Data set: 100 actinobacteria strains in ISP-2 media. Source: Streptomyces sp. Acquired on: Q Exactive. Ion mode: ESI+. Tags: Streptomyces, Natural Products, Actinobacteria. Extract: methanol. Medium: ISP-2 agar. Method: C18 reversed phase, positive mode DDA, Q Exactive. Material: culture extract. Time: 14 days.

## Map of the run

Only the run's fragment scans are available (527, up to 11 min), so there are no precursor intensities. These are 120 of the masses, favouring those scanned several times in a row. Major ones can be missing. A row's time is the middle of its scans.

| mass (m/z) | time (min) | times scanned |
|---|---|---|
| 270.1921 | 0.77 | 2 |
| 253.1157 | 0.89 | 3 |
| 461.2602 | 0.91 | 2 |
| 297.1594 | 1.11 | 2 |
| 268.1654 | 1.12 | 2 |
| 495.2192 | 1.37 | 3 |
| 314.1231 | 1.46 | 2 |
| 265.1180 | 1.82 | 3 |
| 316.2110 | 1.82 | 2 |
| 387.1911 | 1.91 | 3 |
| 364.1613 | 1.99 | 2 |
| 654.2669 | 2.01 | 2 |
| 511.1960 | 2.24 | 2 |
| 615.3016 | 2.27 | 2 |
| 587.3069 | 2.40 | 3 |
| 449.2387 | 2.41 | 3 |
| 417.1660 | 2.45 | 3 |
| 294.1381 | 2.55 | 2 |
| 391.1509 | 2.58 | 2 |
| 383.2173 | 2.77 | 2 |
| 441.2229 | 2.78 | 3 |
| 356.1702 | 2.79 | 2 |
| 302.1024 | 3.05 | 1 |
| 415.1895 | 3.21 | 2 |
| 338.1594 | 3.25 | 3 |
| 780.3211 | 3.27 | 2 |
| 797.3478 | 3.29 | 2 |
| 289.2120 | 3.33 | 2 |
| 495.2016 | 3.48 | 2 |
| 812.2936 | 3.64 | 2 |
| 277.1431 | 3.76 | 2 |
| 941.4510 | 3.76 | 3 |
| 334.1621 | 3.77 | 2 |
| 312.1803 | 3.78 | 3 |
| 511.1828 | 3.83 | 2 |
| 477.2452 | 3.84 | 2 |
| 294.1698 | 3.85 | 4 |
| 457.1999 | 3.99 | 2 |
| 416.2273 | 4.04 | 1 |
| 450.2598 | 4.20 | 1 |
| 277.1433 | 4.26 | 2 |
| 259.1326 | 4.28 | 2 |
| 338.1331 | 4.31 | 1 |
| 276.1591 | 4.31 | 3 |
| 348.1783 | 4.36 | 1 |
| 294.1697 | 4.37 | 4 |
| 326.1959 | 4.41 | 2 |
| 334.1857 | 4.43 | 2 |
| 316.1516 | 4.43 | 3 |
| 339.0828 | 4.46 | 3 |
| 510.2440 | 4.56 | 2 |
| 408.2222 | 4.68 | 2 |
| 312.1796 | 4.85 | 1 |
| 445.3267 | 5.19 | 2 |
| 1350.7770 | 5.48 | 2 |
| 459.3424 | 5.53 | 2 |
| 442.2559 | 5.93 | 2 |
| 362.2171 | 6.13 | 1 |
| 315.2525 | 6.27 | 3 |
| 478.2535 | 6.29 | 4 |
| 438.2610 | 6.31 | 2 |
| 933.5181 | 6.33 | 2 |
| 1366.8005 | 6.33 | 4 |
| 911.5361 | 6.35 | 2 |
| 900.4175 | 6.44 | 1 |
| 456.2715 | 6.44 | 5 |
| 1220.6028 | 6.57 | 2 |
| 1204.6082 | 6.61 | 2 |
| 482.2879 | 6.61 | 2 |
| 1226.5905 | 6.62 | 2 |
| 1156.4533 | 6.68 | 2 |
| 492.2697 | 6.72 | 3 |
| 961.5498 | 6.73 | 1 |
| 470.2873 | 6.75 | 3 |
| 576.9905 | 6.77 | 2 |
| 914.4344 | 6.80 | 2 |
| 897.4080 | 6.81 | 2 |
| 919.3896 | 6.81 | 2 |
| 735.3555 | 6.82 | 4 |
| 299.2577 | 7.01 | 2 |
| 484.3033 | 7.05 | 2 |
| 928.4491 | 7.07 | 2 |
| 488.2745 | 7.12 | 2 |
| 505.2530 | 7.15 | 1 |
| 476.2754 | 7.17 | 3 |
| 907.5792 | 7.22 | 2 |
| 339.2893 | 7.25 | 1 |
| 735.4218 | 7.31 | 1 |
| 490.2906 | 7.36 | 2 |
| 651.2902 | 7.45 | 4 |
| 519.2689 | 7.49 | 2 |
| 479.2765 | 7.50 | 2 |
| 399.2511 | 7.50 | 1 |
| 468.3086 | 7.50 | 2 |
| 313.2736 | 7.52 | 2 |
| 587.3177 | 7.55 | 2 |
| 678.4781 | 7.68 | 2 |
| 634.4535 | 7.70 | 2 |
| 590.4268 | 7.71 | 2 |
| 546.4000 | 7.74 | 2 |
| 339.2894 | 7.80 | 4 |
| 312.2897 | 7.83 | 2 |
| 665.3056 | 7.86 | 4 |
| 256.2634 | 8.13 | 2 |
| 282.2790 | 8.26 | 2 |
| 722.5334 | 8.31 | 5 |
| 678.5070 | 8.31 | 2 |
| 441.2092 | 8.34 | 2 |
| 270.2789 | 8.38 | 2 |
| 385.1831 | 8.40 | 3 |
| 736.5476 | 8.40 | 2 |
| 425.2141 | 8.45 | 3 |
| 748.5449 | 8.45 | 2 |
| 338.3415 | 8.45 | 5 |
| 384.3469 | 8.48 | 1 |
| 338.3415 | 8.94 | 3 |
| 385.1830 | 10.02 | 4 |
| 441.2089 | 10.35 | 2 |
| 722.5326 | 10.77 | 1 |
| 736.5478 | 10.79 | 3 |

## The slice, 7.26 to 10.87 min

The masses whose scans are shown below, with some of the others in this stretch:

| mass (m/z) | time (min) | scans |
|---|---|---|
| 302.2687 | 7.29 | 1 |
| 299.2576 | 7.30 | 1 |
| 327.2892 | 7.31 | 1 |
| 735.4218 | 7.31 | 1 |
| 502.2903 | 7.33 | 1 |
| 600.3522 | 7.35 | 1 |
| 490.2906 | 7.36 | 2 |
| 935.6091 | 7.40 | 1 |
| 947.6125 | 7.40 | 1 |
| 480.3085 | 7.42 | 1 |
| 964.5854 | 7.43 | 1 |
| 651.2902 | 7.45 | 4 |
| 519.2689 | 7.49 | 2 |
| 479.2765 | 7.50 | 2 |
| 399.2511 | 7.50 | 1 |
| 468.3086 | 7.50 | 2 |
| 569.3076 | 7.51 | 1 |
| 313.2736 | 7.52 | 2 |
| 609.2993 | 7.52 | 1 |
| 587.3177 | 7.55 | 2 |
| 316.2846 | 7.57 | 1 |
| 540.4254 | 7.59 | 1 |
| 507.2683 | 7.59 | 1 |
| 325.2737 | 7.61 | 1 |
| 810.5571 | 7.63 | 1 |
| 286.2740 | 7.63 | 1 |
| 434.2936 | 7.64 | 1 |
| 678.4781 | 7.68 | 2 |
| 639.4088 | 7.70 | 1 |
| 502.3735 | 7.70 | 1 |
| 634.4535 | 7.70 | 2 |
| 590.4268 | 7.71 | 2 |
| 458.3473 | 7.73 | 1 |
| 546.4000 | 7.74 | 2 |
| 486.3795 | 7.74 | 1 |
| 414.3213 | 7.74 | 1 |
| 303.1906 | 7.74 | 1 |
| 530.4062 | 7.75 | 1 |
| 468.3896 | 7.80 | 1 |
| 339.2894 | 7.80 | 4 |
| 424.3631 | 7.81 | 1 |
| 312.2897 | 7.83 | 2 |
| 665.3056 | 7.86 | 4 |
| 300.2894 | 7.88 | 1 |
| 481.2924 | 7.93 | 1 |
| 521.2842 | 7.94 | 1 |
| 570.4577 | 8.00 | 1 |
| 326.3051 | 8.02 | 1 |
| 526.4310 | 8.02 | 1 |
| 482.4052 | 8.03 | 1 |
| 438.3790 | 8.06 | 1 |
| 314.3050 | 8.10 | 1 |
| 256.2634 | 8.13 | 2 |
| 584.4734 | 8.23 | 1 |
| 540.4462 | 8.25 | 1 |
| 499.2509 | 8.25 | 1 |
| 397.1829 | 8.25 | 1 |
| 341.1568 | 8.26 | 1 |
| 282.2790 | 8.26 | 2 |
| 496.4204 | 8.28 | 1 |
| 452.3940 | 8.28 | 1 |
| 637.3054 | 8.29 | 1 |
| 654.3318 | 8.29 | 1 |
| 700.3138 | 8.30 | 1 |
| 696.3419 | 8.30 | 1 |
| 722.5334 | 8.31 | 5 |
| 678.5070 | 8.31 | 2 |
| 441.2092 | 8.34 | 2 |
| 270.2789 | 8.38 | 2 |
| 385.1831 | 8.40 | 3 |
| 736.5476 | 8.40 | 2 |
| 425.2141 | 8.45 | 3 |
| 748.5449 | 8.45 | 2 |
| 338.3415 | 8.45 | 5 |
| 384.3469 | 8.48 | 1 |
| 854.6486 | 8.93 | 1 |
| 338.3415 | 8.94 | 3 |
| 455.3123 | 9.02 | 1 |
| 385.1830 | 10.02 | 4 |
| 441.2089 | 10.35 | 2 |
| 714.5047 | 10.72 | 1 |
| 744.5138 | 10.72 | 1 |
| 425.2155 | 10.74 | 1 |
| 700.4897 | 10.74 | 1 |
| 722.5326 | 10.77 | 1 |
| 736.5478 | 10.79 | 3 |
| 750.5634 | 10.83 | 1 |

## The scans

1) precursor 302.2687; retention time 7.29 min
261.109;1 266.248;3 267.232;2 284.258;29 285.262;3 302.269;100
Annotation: Likely formula C17H35NO3 ([M+H]+, ion C17H36NO3+).
Assigned peaks: 302.269 = C17H36NO3+ (precursor) | 284.258 = C17H34NO2+ | 267.232 = C17H31O2+ | 266.248 = C17H32NO+
Possible structures for C17H35NO3 [M+H]+ (probability): O=C(CCCCCCCCCCCCCCO)NCCO (in silico), p=0.13 | CCCCCCCCCCCCC(O)CC(=O)NCCO (in silico), p=0.04 | something else, p=0.83

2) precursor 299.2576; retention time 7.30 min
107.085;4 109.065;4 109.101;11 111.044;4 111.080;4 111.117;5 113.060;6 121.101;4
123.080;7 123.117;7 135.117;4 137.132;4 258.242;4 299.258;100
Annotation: Ion formula C18H35O3+; adduct and structure open.
Assigned peaks: 299.258 = C18H35O3+ (precursor) | 137.132 = C10H17+ | 135.117 = C10H15+ | 123.117 = C9H15+ | 121.101 = C9H13+ | 113.060 = C6H9O2+ | 111.117 = C8H15+ | 111.080 = C7H11O+ | 111.044 = C6H7O2+ | 109.101 = C8H13+ | 109.065 = C7H9O+ | 107.085 = C8H11+

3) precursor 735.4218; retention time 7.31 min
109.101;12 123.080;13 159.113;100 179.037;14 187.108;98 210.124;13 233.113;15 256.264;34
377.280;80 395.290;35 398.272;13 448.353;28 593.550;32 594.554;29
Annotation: Low-mass fragments fit 109.101 C8H13+.

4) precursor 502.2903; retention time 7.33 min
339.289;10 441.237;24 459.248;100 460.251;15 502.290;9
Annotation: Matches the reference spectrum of LPE 18:1: C23H46NO7P, ion [M+Na]+.
Assigned peaks: 502.290 = C23H46NNaO7P+ (precursor) | 459.248 = C21H41NaO7P+ | 441.237 = C21H39NaO6P+ | 339.289 = C21H39O3+

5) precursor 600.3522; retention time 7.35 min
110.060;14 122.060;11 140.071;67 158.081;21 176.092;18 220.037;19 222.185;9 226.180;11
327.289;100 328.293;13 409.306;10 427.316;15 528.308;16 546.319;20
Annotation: Precursor loses 3 H2O to 546.319. Low-mass fragments fit 158.081 C7H12NO3+.

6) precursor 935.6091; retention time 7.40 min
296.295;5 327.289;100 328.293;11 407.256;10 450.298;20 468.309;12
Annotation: Ion formula C44H93N2O14P2+; adduct and structure open.
Assigned peaks: 327.289 = C20H39O3+ | 296.295 = C19H38NO+

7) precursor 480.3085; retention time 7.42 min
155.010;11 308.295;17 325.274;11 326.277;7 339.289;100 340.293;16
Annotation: [M+H]+ of LPE 18:1, C23H46NO7P (rule-based lipid annotation).
Assigned peaks: 339.289 = C21H39O3+ | 325.274 = C20H37O3+ | 308.295 = C20H38NO+ | 155.010 = C3H8O5P+

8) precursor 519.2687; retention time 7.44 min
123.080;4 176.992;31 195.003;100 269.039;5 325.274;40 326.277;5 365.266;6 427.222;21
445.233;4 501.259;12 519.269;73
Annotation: Likely formula C23H45O9P ([M+Na]+, ion C23H45NaO9P+).
Assigned peaks: 519.269 = C23H45NaO9P+ (precursor) | 501.259 = C23H43NaO8P+ | 427.222 = C20H37NaO6P+ | 365.266 = C20H38NaO4+ | 325.274 = C20H37O3+ | 195.003 = C3H9NaO6P+ | 176.992 = C3H7NaO5P+

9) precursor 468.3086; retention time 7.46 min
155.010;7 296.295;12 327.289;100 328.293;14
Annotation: LPE 17:0, C22H46NO7P, [M+H]+; lysophosphatidylethanolamine by its class-specific fragments.
Assigned peaks: 327.289 = C20H39O3+ | 296.295 = C19H38NO+ | 155.010 = C3H8O5P+

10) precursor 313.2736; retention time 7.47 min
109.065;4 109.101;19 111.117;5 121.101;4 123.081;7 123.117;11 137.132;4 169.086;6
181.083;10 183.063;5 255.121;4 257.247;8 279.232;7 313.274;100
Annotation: Ion formula C19H37O3+; adduct and structure open.
Assigned peaks: 313.274 = C19H37O3+ (precursor) | 279.232 = C18H31O2+ | 257.247 = C16H33O2+ | 137.132 = C10H17+ | 123.117 = C9H15+ | 121.101 = C9H13+ | 111.117 = C8H15+ | 109.101 = C8H13+ | 109.065 = C7H9O+

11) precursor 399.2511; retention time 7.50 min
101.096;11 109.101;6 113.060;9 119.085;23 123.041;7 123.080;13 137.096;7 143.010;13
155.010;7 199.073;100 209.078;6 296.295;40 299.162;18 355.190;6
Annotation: Likely Tri(butoxyethyl)phosphate, CCCCOCCOP(=O)(OCCOCCCC)OCCOCCCC (C18H39O7P, [M+H]+).
Assigned peaks: 355.190 = C15H32O7P+ | 299.162 = C12H28O6P+ | 199.073 = C6H16O5P+ | 155.010 = C3H8O5P+ | 143.010 = C2H8O5P+ | 137.096 = C9H13O+ | 119.085 = C9H11+ | 113.060 = C6H9O2+ | 109.101 = C8H13+ | 101.096 = C6H13O+
Possible structures for C18H39O7P [M+H]+ (probability): Tri(butoxyethyl)phosphate, CCCCOCCOP(=O)(OCCOCCCC)OCCOCCCC, p=0.88 | something else, p=0.12

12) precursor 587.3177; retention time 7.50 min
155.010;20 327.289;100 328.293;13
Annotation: A weak lead: LPI 17:0, C26H51O12P, [M+H]+.
Assigned peaks: 327.289 = C20H39O3+ | 155.010 = C3H8O5P+

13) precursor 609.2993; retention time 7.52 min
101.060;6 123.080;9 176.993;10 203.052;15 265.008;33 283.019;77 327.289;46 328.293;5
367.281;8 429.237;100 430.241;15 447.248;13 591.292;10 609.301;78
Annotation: Elutes with scan 12, and the two masses fit one molecule, C26H51O12P, as [M+H]+ there and [M+Na]+ here. That would make the ion C26H51NaO12P+.
Assigned peaks: 609.301 = C26H51NaO12P+ (precursor) | 591.292 = C26H49NaO11P+ | 447.248 = C20H41NaO7P+ | 429.237 = C20H39NaO6P+ | 367.281 = C20H40NaO4+ | 327.289 = C20H39O3+ | 283.019 = C6H13NaO9P+ | 265.008 = C6H11NaO8P+ | 203.052 = C6H12NaO6+ | 176.993 = C3H7NaO5P+ | 101.060 = C5H9O2+

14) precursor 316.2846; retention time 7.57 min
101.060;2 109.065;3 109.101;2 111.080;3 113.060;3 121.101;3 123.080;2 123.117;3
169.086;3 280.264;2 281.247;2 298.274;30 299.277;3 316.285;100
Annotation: Ion formula C18H38NO3+; adduct and structure open.
Assigned peaks: 316.285 = C18H38NO3+ (precursor) | 298.274 = C18H36NO2+ | 281.247 = C18H33O2+ | 280.264 = C18H34NO+ | 123.117 = C9H15+ | 121.101 = C9H13+ | 113.060 = C6H9O2+ | 111.080 = C7H11O+ | 109.101 = C8H13+ | 109.065 = C7H9O+ | 101.060 = C5H9O2+

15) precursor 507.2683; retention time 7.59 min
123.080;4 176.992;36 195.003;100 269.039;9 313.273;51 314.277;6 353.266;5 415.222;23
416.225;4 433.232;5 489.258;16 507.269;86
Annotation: [M+Na]+ of LPG 16:0, C22H45O9P.
Assigned peaks: 507.269 = C22H45NaO9P+ (precursor) | 489.258 = C22H43NaO8P+ | 433.232 = C19H39NaO7P+ | 415.222 = C19H37NaO6P+ | 353.266 = C19H38NaO4+ | 313.273 = C19H37O3+ | 195.003 = C3H9NaO6P+ | 176.992 = C3H7NaO5P+

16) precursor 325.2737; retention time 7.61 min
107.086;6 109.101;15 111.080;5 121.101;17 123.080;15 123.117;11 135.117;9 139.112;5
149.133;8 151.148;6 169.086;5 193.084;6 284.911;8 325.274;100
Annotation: Ion formula C20H37O3+; adduct and structure open.
Assigned peaks: 325.274 = C20H37O3+ (precursor) | 169.086 = C9H13O3+ | 151.148 = C11H19+ | 149.133 = C11H17+ | 139.112 = C9H15O+ | 135.117 = C10H15+ | 123.117 = C9H15+ | 121.101 = C9H13+ | 111.080 = C7H11O+ | 109.101 = C8H13+ | 107.086 = C8H11+

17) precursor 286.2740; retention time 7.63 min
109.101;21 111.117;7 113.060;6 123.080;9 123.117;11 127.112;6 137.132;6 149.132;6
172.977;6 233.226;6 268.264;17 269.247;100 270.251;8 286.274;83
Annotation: A weak lead: NAE 15:0, C17H35NO2, [M+H]+.
Assigned peaks: 286.274 = C17H36NO2+ (precursor) | 269.247 = C17H33O2+ | 268.264 = C17H34NO+ | 233.226 = C17H29+ | 149.132 = C11H17+ | 137.132 = C10H17+ | 127.112 = C8H15O+ | 123.117 = C9H15+ | 113.060 = C6H9O2+ | 111.117 = C8H15+ | 109.101 = C8H13+

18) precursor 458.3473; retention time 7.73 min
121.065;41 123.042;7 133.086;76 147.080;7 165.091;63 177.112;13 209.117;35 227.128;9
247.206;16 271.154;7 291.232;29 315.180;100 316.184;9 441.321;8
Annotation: Likely formula C25H44O6 ([M+NH4]+, ion C25H48NO6+).
Assigned peaks: 441.321 = C25H45O6+ | 315.180 = C16H27O6+ | 271.154 = C14H23O5+ | 247.206 = C17H27O+ | 227.128 = C12H19O4+ | 209.117 = C12H17O3+ | 165.091 = C10H13O2+ | 147.080 = C10H11O+ | 121.065 = C8H9O+
Possible structures for C25H44O6 [M+NH4]+ (probability): CCCCCCC(C)(C)c1ccc(OCCOCCOCCOCCOCCO)cc1, p=0.43 | CCCCCCCCCc1ccc(OCCOCCOCCOCCOCCO)cc1, p=0.11 | CCCCCC(C)(CC)c1ccc(OCCOCCOCCOCCOCCO)cc1, p=0.04 | CCC(C)CCC(CC)c1ccc(OCCOCCOCCOCCOCCO)cc1, p=0.04 | something else, p=0.38

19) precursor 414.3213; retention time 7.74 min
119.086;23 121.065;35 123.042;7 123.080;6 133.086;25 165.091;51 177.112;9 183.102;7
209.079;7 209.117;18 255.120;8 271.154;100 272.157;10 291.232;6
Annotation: Likely formula C23H40O5 ([M+NH4]+, ion C23H44NO5+).
Assigned peaks: 271.154 = C14H23O5+ | 209.117 = C12H17O3+ | 183.102 = C10H15O3+ | 165.091 = C10H13O2+ | 121.065 = C8H9O+ | 119.086 = C9H11+
Possible structures for C23H40O5 [M+NH4]+ (probability): CCCCCCC(C)(C)c1ccc(OCCOCCOCCOCCO)cc1, p=0.08 | nonoxynol 4, CCCCCCCCCc1ccc(OCCOCCOCCOCCO)cc1, p=0.06 | something else, p=0.86

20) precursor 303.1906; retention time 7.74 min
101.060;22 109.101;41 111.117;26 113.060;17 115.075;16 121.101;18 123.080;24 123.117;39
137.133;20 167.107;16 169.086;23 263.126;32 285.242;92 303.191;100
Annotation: Low-mass fragments fit 137.133 C10H17+, 123.117 C9H15+, 121.101 C9H13+, 115.075 C6H11O2+, 111.117 C8H15+, 109.101 C8H13+, 101.060 C5H9O2+.

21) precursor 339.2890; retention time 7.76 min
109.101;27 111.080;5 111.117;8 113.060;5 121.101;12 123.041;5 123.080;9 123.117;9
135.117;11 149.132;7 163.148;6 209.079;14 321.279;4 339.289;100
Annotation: Ion formula C21H39O3+; adduct and structure open.
Assigned peaks: 339.289 = C21H39O3+ (precursor) | 321.279 = C21H37O2+ | 163.148 = C12H19+ | 149.132 = C11H17+ | 135.117 = C10H15+ | 123.117 = C9H15+ | 121.101 = C9H13+ | 113.060 = C6H9O2+ | 111.117 = C8H15+ | 111.080 = C7H11O+ | 109.101 = C8H13+

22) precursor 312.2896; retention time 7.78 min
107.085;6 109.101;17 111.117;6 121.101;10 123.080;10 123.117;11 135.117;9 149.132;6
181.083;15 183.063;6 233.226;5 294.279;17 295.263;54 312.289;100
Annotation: Probably NAE 17:1, C19H37NO2, as [M+H]+.
Assigned peaks: 312.289 = C19H38NO2+ (precursor) | 295.263 = C19H35O2+ | 294.279 = C19H36NO+ | 233.226 = C17H29+ | 149.132 = C11H17+ | 135.117 = C10H15+ | 123.117 = C9H15+ | 121.101 = C9H13+ | 111.117 = C8H15+ | 109.101 = C8H13+ | 107.085 = C8H11+

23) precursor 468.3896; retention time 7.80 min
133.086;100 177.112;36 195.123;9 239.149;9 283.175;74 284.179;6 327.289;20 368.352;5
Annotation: Likely formula C24H50O7 ([M+NH4]+, ion C24H54NO7+).
Assigned peaks: 368.352 = C23H46NO2+ | 283.175 = C12H27O7+ | 239.149 = C10H23O6+ | 195.123 = C8H19O5+

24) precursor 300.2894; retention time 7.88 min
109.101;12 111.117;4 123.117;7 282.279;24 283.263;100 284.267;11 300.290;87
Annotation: Tentatively Palmitoylethanolamide, CCCCCCCCCCCCCCCC(=O)NCCO or a related isomer (C18H37NO2, [M+H]+). Likely class: Organonitrogen compounds.
Assigned peaks: 300.290 = C18H38NO2+ (precursor) | 283.263 = C18H35O2+ | 282.279 = C18H36NO+ | 123.117 = C9H15+ | 111.117 = C8H15+ | 109.101 = C8H13+

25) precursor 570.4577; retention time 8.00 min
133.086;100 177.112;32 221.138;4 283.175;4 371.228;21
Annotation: Likely formula C29H60O9 ([M+NH4]+, ion C29H64NO9+). Likely class: Organooxygen compounds.
Assigned peaks: 371.228 = C16H35O9+ | 283.175 = C12H27O7+ | 221.138 = C10H21O5+ | 177.112 = C8H17O4+ | 133.086 = C6H13O3+
Possible structures for C29H60O9 [M+NH4]+ (probability): CCCCCCCCCCCC(C)OCCOCCOCCOCCOCCOCCOCCOCCO, p=0.27 | CCCCCCCCCCCCCOCCOCCOCCOCCOCCOCCOCCOCCO, p=0.18 | something else, p=0.55

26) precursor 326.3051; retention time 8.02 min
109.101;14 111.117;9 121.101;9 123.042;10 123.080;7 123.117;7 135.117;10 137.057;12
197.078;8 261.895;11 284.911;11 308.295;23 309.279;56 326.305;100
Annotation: Ion formula C20H40NO2+; adduct and structure open.
Assigned peaks: 326.305 = C20H40NO2+ (precursor) | 309.279 = C20H37O2+ | 308.295 = C20H38NO+ | 135.117 = C10H15+ | 123.117 = C9H15+ | 121.101 = C9H13+ | 111.117 = C8H15+ | 109.101 = C8H13+

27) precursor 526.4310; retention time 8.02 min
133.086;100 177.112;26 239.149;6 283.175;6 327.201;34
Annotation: Likely formula C27H56O8 ([M+NH4]+, ion C27H60NO8+). Likely class: Organooxygen compounds.
Assigned peaks: 327.201 = C14H31O8+ | 283.175 = C12H27O7+ | 239.149 = C10H23O6+
Possible structures for C27H56O8 [M+NH4]+ (probability): CCCCCCCCCCCCCOCCOCCOCCOCCOCCOCCOCCO, p=0.17 | CCCCCCCCCCCC(C)OCCOCCOCCOCCOCCOCCOCCO (in silico), p=0.09 | something else, p=0.74

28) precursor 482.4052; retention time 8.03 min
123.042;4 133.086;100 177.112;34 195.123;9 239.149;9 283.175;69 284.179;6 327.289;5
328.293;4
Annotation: Likely formula C25H52O7 ([M+NH4]+, ion C25H56NO7+). Likely class: Organooxygen compounds.
Assigned peaks: 283.175 = C12H27O7+ | 239.149 = C10H23O6+ | 195.123 = C8H19O5+
Possible structures for C25H52O7 [M+NH4]+ (probability): CCCCCCCCCCCCCOCCOCCOCCOCCOCCOCCO, p=0.24 | CCCCCCCCCCCC(C)OCCOCCOCCOCCOCCOCCO (in silico), p=0.08 | something else, p=0.68

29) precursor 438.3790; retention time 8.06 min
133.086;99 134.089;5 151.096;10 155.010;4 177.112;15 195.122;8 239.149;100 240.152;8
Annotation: Likely formula C23H48O6 ([M+NH4]+, ion C23H52NO6+).
Assigned peaks: 239.149 = C10H23O6+ | 195.122 = C8H19O5+ | 151.096 = C6H15O4+
Possible structures for C23H48O6 [M+NH4]+ (probability): 2-[2-[2-[2-(2-tridecoxyethoxy)ethoxy]ethoxy]ethoxy]ethanol, CCCCCCCCCCCCCOCCOCCOCCOCCOCCO, p=0.13 | CCCCCCCCCCCC(C)OCCOCCOCCOCCOCCO (in silico), p=0.12 | something else, p=0.75

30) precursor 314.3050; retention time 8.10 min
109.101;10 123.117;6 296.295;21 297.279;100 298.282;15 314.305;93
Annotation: Tentatively Heptadecanoyl Ethanolamide, CCCCCCCCCCCCCCCCC(=O)NCCO or a related isomer (C19H39NO2, [M+H]+).
Assigned peaks: 314.305 = C19H40NO2+ (precursor) | 297.279 = C19H37O2+ | 296.295 = C19H38NO+ | 123.117 = C9H15+ | 109.101 = C8H13+

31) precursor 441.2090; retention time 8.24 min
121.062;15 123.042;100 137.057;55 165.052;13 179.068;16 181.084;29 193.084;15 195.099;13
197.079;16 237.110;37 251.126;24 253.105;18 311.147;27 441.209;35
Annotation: Likely formula C20H34O9 ([M+Na]+, ion C20H34NaO9+).
Assigned peaks: 441.209 = C20H34NaO9+ (precursor) | 311.147 = C14H24NaO6+ | 253.105 = C11H18NaO5+ | 251.126 = C12H20NaO4+ | 237.110 = C11H18NaO4+ | 197.079 = C8H14NaO4+ | 195.099 = C9H16NaO3+ | 193.084 = C9H14NaO3+ | 181.084 = C8H14NaO3+ | 179.068 = C8H12NaO3+ | 165.052 = C7H10NaO3+ | 137.057 = C6H10NaO2+ | 123.042 = C5H8NaO2+ | 121.062 = C6H10NaO+

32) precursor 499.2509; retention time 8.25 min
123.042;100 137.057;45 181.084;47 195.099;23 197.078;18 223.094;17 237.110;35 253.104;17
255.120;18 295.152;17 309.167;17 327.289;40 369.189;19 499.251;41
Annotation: Likely formula C23H40O10 ([M+Na]+, ion C23H40NaO10+). A better scan would help confirm this.
Assigned peaks: 499.251 = C23H40NaO10+ (precursor) | 369.189 = C17H30NaO7+ | 327.289 = C20H39O3+ | 309.167 = C15H26NaO5+ | 295.152 = C14H24NaO5+ | 255.120 = C11H20NaO5+ | 253.104 = C11H18NaO5+ | 237.110 = C11H18NaO4+ | 223.094 = C10H16NaO4+ | 197.078 = C8H14NaO4+ | 195.099 = C9H16NaO3+ | 181.084 = C8H14NaO3+ | 137.057 = C6H10NaO2+ | 123.042 = C5H8NaO2+

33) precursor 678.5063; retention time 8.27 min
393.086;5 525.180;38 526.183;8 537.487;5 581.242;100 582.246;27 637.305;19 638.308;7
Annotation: Ion formula C36H73NO8P+; adduct and structure open. Much of the strong signal is not assigned to this ion.

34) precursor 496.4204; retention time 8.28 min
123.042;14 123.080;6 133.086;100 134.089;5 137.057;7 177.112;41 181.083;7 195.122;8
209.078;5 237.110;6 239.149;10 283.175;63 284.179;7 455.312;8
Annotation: Likely formula C26H54O7 ([M+NH4]+, ion C26H58NO7+).
Assigned peaks: 283.175 = C12H27O7+ | 239.149 = C10H23O6+ | 195.122 = C8H19O5+
Possible structures for C26H54O7 [M+NH4]+ (probability): 3,6,9,12,15,18-Hexaoxadotriacontan-1-ol, CCCCCCCCCCCCCCOCCOCCOCCOCCOCCOCCO, p=0.43 | CCCCCCCCCCCCC(C)OCCOCCOCCOCCOCCOCCO (in silico), p=0.07 | something else, p=0.50

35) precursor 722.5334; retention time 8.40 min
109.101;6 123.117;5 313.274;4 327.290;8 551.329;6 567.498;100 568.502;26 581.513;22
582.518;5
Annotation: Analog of PC 30:0; mass difference +15.9949, +O. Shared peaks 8, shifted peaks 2. Formula C38H76NO9P, [M+H]+. Treat the relationship as a lead only.
Assigned peaks: 567.498 = C35H67O5+ | 313.274 = C19H37O3+ | 123.117 = C9H15+ | 109.101 = C8H13+

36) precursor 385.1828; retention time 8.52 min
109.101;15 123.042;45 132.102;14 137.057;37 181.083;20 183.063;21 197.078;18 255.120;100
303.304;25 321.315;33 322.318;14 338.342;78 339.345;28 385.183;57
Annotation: Likely formula C17H30O8 ([M+Na]+, ion C17H30NaO8+).
Assigned peaks: 385.183 = C17H30NaO8+ (precursor) | 255.120 = C11H20NaO5+ | 197.078 = C8H14NaO4+ | 183.063 = C7H12NaO4+ | 181.083 = C8H14NaO3+ | 137.057 = C6H10NaO2+ | 123.042 = C5H8NaO2+ | 109.101 = C8H13+

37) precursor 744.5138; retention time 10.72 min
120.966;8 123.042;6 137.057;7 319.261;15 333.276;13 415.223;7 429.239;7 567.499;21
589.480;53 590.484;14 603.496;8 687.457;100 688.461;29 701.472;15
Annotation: A weak lead: PE 33:0;O, C38H76NO9P, [M+Na]+. Another ion of the same compound would help confirm this.
Assigned peaks: 701.472 = C36H71NaO9P+ | 687.457 = C35H69NaO9P+ | 603.496 = C36H68NaO5+ | 429.239 = C20H39NaO6P+ | 415.223 = C19H37NaO6P+ | 333.276 = C20H38NaO2+ | 319.261 = C19H36NaO2+ | 137.057 = C6H10NaO2+ | 123.042 = C5H8NaO2+

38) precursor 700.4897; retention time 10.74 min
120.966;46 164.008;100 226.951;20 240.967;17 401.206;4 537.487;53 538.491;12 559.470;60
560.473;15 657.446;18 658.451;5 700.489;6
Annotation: Likely formula C36H72NO8P ([M+Na]+, ion C36H72NNaO8P+). Likely class: Glycerophospholipids.
Assigned peaks: 700.489 = C36H72NNaO8P+ (precursor) | 657.446 = C34H67NaO8P+ | 559.470 = C34H64NaO4+ | 401.206 = C18H35NaO6P+ | 164.008 = C2H8NNaO4P+

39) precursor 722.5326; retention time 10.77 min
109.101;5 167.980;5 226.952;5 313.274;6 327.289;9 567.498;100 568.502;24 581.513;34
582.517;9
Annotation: Appears at about the same time as scan 37, and together they fit one molecule, C38H76NO9P, as [M+Na]+ there and [M+H]+ here. So this ion is probably C38H77NO9P+.
Assigned peaks: 581.513 = C36H69O5+ | 567.498 = C35H67O5+ | 327.289 = C20H39O3+ | 313.274 = C19H37O3+ | 109.101 = C8H13+

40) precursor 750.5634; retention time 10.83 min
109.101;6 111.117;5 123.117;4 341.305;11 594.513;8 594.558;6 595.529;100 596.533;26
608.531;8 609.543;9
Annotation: Tentative composition C40H81NO9P+.
Assigned peaks: 609.543 = C38H73O5+ | 595.529 = C37H71O5+ | 341.305 = C21H41O3+ | 123.117 = C9H15+ | 111.117 = C8H15+ | 109.101 = C8H13+

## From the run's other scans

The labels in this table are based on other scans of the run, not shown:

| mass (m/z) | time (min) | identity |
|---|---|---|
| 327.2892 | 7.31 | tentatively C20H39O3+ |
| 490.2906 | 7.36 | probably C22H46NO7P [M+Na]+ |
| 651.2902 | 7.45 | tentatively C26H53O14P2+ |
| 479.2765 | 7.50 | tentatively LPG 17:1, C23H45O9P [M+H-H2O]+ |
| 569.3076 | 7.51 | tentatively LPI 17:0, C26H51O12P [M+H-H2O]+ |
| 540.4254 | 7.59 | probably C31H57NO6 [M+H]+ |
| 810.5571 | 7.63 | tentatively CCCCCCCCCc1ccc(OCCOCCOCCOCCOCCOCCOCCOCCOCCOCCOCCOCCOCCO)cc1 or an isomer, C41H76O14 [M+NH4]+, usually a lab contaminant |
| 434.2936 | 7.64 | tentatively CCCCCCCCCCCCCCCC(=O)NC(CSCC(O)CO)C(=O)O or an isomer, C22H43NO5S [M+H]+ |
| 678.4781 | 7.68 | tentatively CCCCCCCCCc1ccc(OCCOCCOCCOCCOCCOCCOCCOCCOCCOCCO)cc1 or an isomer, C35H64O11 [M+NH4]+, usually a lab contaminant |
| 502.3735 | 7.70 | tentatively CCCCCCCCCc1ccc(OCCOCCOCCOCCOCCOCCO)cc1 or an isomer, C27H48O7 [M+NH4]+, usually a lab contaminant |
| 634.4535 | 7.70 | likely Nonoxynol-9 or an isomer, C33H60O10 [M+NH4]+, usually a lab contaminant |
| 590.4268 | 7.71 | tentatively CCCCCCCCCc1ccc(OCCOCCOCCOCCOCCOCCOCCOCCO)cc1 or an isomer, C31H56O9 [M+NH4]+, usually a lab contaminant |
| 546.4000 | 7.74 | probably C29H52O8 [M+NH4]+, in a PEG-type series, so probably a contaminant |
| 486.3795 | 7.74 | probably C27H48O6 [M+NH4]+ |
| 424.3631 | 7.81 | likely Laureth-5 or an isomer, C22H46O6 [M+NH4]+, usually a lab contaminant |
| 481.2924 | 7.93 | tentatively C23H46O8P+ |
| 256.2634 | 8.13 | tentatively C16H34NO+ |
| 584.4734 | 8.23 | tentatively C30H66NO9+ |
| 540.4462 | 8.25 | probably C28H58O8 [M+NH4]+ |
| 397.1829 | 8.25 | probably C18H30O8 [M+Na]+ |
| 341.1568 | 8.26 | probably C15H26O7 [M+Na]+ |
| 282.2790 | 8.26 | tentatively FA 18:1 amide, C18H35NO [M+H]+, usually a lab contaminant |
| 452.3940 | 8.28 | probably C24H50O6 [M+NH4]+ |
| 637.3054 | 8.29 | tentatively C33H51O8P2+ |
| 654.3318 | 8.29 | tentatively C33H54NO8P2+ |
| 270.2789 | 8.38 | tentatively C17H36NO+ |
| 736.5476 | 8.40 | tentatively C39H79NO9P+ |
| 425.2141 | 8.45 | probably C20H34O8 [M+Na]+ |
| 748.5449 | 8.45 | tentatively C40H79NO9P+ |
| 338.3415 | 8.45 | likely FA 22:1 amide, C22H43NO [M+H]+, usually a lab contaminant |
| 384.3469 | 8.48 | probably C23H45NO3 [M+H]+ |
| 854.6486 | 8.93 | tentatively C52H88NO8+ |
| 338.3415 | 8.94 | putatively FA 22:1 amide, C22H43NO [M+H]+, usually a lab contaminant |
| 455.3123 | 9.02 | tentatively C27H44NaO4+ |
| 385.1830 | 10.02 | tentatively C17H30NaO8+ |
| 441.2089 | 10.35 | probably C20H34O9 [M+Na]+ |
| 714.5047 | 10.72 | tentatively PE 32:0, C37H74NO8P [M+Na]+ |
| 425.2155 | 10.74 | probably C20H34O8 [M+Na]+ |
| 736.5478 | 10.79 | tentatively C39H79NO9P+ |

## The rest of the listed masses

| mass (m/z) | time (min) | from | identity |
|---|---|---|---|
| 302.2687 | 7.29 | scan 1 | probably C17H35NO3 [M+H]+ |
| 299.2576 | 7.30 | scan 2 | C18H35O3+ |
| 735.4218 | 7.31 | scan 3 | unassigned |
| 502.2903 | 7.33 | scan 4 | putatively LPE 18:1, C23H46NO7P [M+Na]+ |
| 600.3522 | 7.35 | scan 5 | unassigned |
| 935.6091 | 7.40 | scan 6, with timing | probably [2M+H]+ of the molecule that gives 490.2906 (C22H46NO7P) |
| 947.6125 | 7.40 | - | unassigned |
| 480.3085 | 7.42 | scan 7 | LPE 18:1, C23H46NO7P [M+H]+ |
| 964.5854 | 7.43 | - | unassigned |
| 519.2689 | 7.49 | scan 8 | probably C23H45O9P [M+Na]+ |
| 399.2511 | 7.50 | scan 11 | likely Tri(butoxyethyl)phosphate, C18H39O7P [M+H]+, usually a lab contaminant |
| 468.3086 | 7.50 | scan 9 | LPE 17:0, C22H46NO7P [M+H]+ |
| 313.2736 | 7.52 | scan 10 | C19H37O3+ |
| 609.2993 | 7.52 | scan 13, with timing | probably [M+Na]+ of the molecule that gives 587.3177 (tentatively LPI 17:0) |
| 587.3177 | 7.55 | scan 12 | tentatively LPI 17:0, C26H51O12P [M+H]+ |
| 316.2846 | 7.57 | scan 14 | C18H38NO3+ |
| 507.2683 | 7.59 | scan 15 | LPG 16:0, C22H45O9P [M+Na]+ |
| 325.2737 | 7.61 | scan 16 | C20H37O3+ |
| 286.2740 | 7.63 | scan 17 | tentatively NAE 15:0, C17H35NO2 [M+H]+ |
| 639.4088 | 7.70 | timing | probably [M+Na]+ of the molecule that gives 634.4535 (likely Nonoxynol-9 or an isomer), usually a lab contaminant |
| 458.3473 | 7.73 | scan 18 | probably C25H44O6 [M+NH4]+, in a PEG-type series, so probably a contaminant |
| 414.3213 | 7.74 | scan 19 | probably C23H40O5 [M+NH4]+, in a PEG-type series, so probably a contaminant |
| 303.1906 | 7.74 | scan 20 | unassigned |
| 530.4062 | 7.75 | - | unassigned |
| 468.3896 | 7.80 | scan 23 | probably C24H50O7 [M+NH4]+ |
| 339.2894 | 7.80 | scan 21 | C21H39O3+ |
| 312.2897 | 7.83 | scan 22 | likely NAE 17:1, C19H37NO2 [M+H]+ |
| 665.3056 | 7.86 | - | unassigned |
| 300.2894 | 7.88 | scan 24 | tentatively Palmitoylethanolamide or an isomer, C18H37NO2 [M+H]+ |
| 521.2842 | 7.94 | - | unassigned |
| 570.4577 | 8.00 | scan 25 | probably C29H60O9 [M+NH4]+ |
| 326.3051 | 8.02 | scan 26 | C20H40NO2+ |
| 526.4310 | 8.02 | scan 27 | probably C27H56O8 [M+NH4]+ |
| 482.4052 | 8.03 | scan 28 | probably C25H52O7 [M+NH4]+ |
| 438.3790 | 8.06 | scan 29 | probably C23H48O6 [M+NH4]+ |
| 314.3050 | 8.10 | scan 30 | tentatively Heptadecanoyl Ethanolamide or an isomer, C19H39NO2 [M+H]+ |
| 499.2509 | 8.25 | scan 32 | probably C23H40O10 [M+Na]+ |
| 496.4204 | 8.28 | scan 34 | probably C26H54O7 [M+NH4]+ |
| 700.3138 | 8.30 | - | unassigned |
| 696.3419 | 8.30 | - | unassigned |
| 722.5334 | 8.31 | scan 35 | probably C38H76NO9P [M+H]+ |
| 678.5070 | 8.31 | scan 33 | probably C36H73NO8P+ (the spectrum may be mixed) |
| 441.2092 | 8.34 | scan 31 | probably C20H34O9 [M+Na]+ |
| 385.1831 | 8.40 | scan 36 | probably C17H30O8 [M+Na]+ |
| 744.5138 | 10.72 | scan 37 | tentatively PE 33:0;O, C38H76NO9P [M+Na]+ |
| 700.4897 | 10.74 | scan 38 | probably C36H72NO8P [M+Na]+ |
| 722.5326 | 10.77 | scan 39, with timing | probably [M+H]+ of the molecule that gives 744.5138 (tentatively PE 33:0;O) |
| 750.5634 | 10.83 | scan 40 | tentatively C40H81NO9P+ |

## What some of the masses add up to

- At 7.36 min, 2 masses probably come from one molecule, C22H46NO7P: 490.2906 [M+Na]+ and 935.6091 [2M+H]+.
- At 7.55 min, 2 masses probably come from one molecule, tentatively LPI 17:0 (C26H51O12P): 587.3177 [M+H]+ and 609.2993 [M+Na]+.
- At 7.70 min, 2 masses probably come from one molecule, likely Nonoxynol-9 or an isomer (C33H60O10), usually a lab contaminant: 634.4535 [M+NH4]+ and 639.4088 [M+Na]+.
- At 10.72 min, 2 masses probably come from one molecule, tentatively PE 33:0;O (C38H76NO9P): 744.5138 [M+Na]+ and 722.5326 [M+H]+.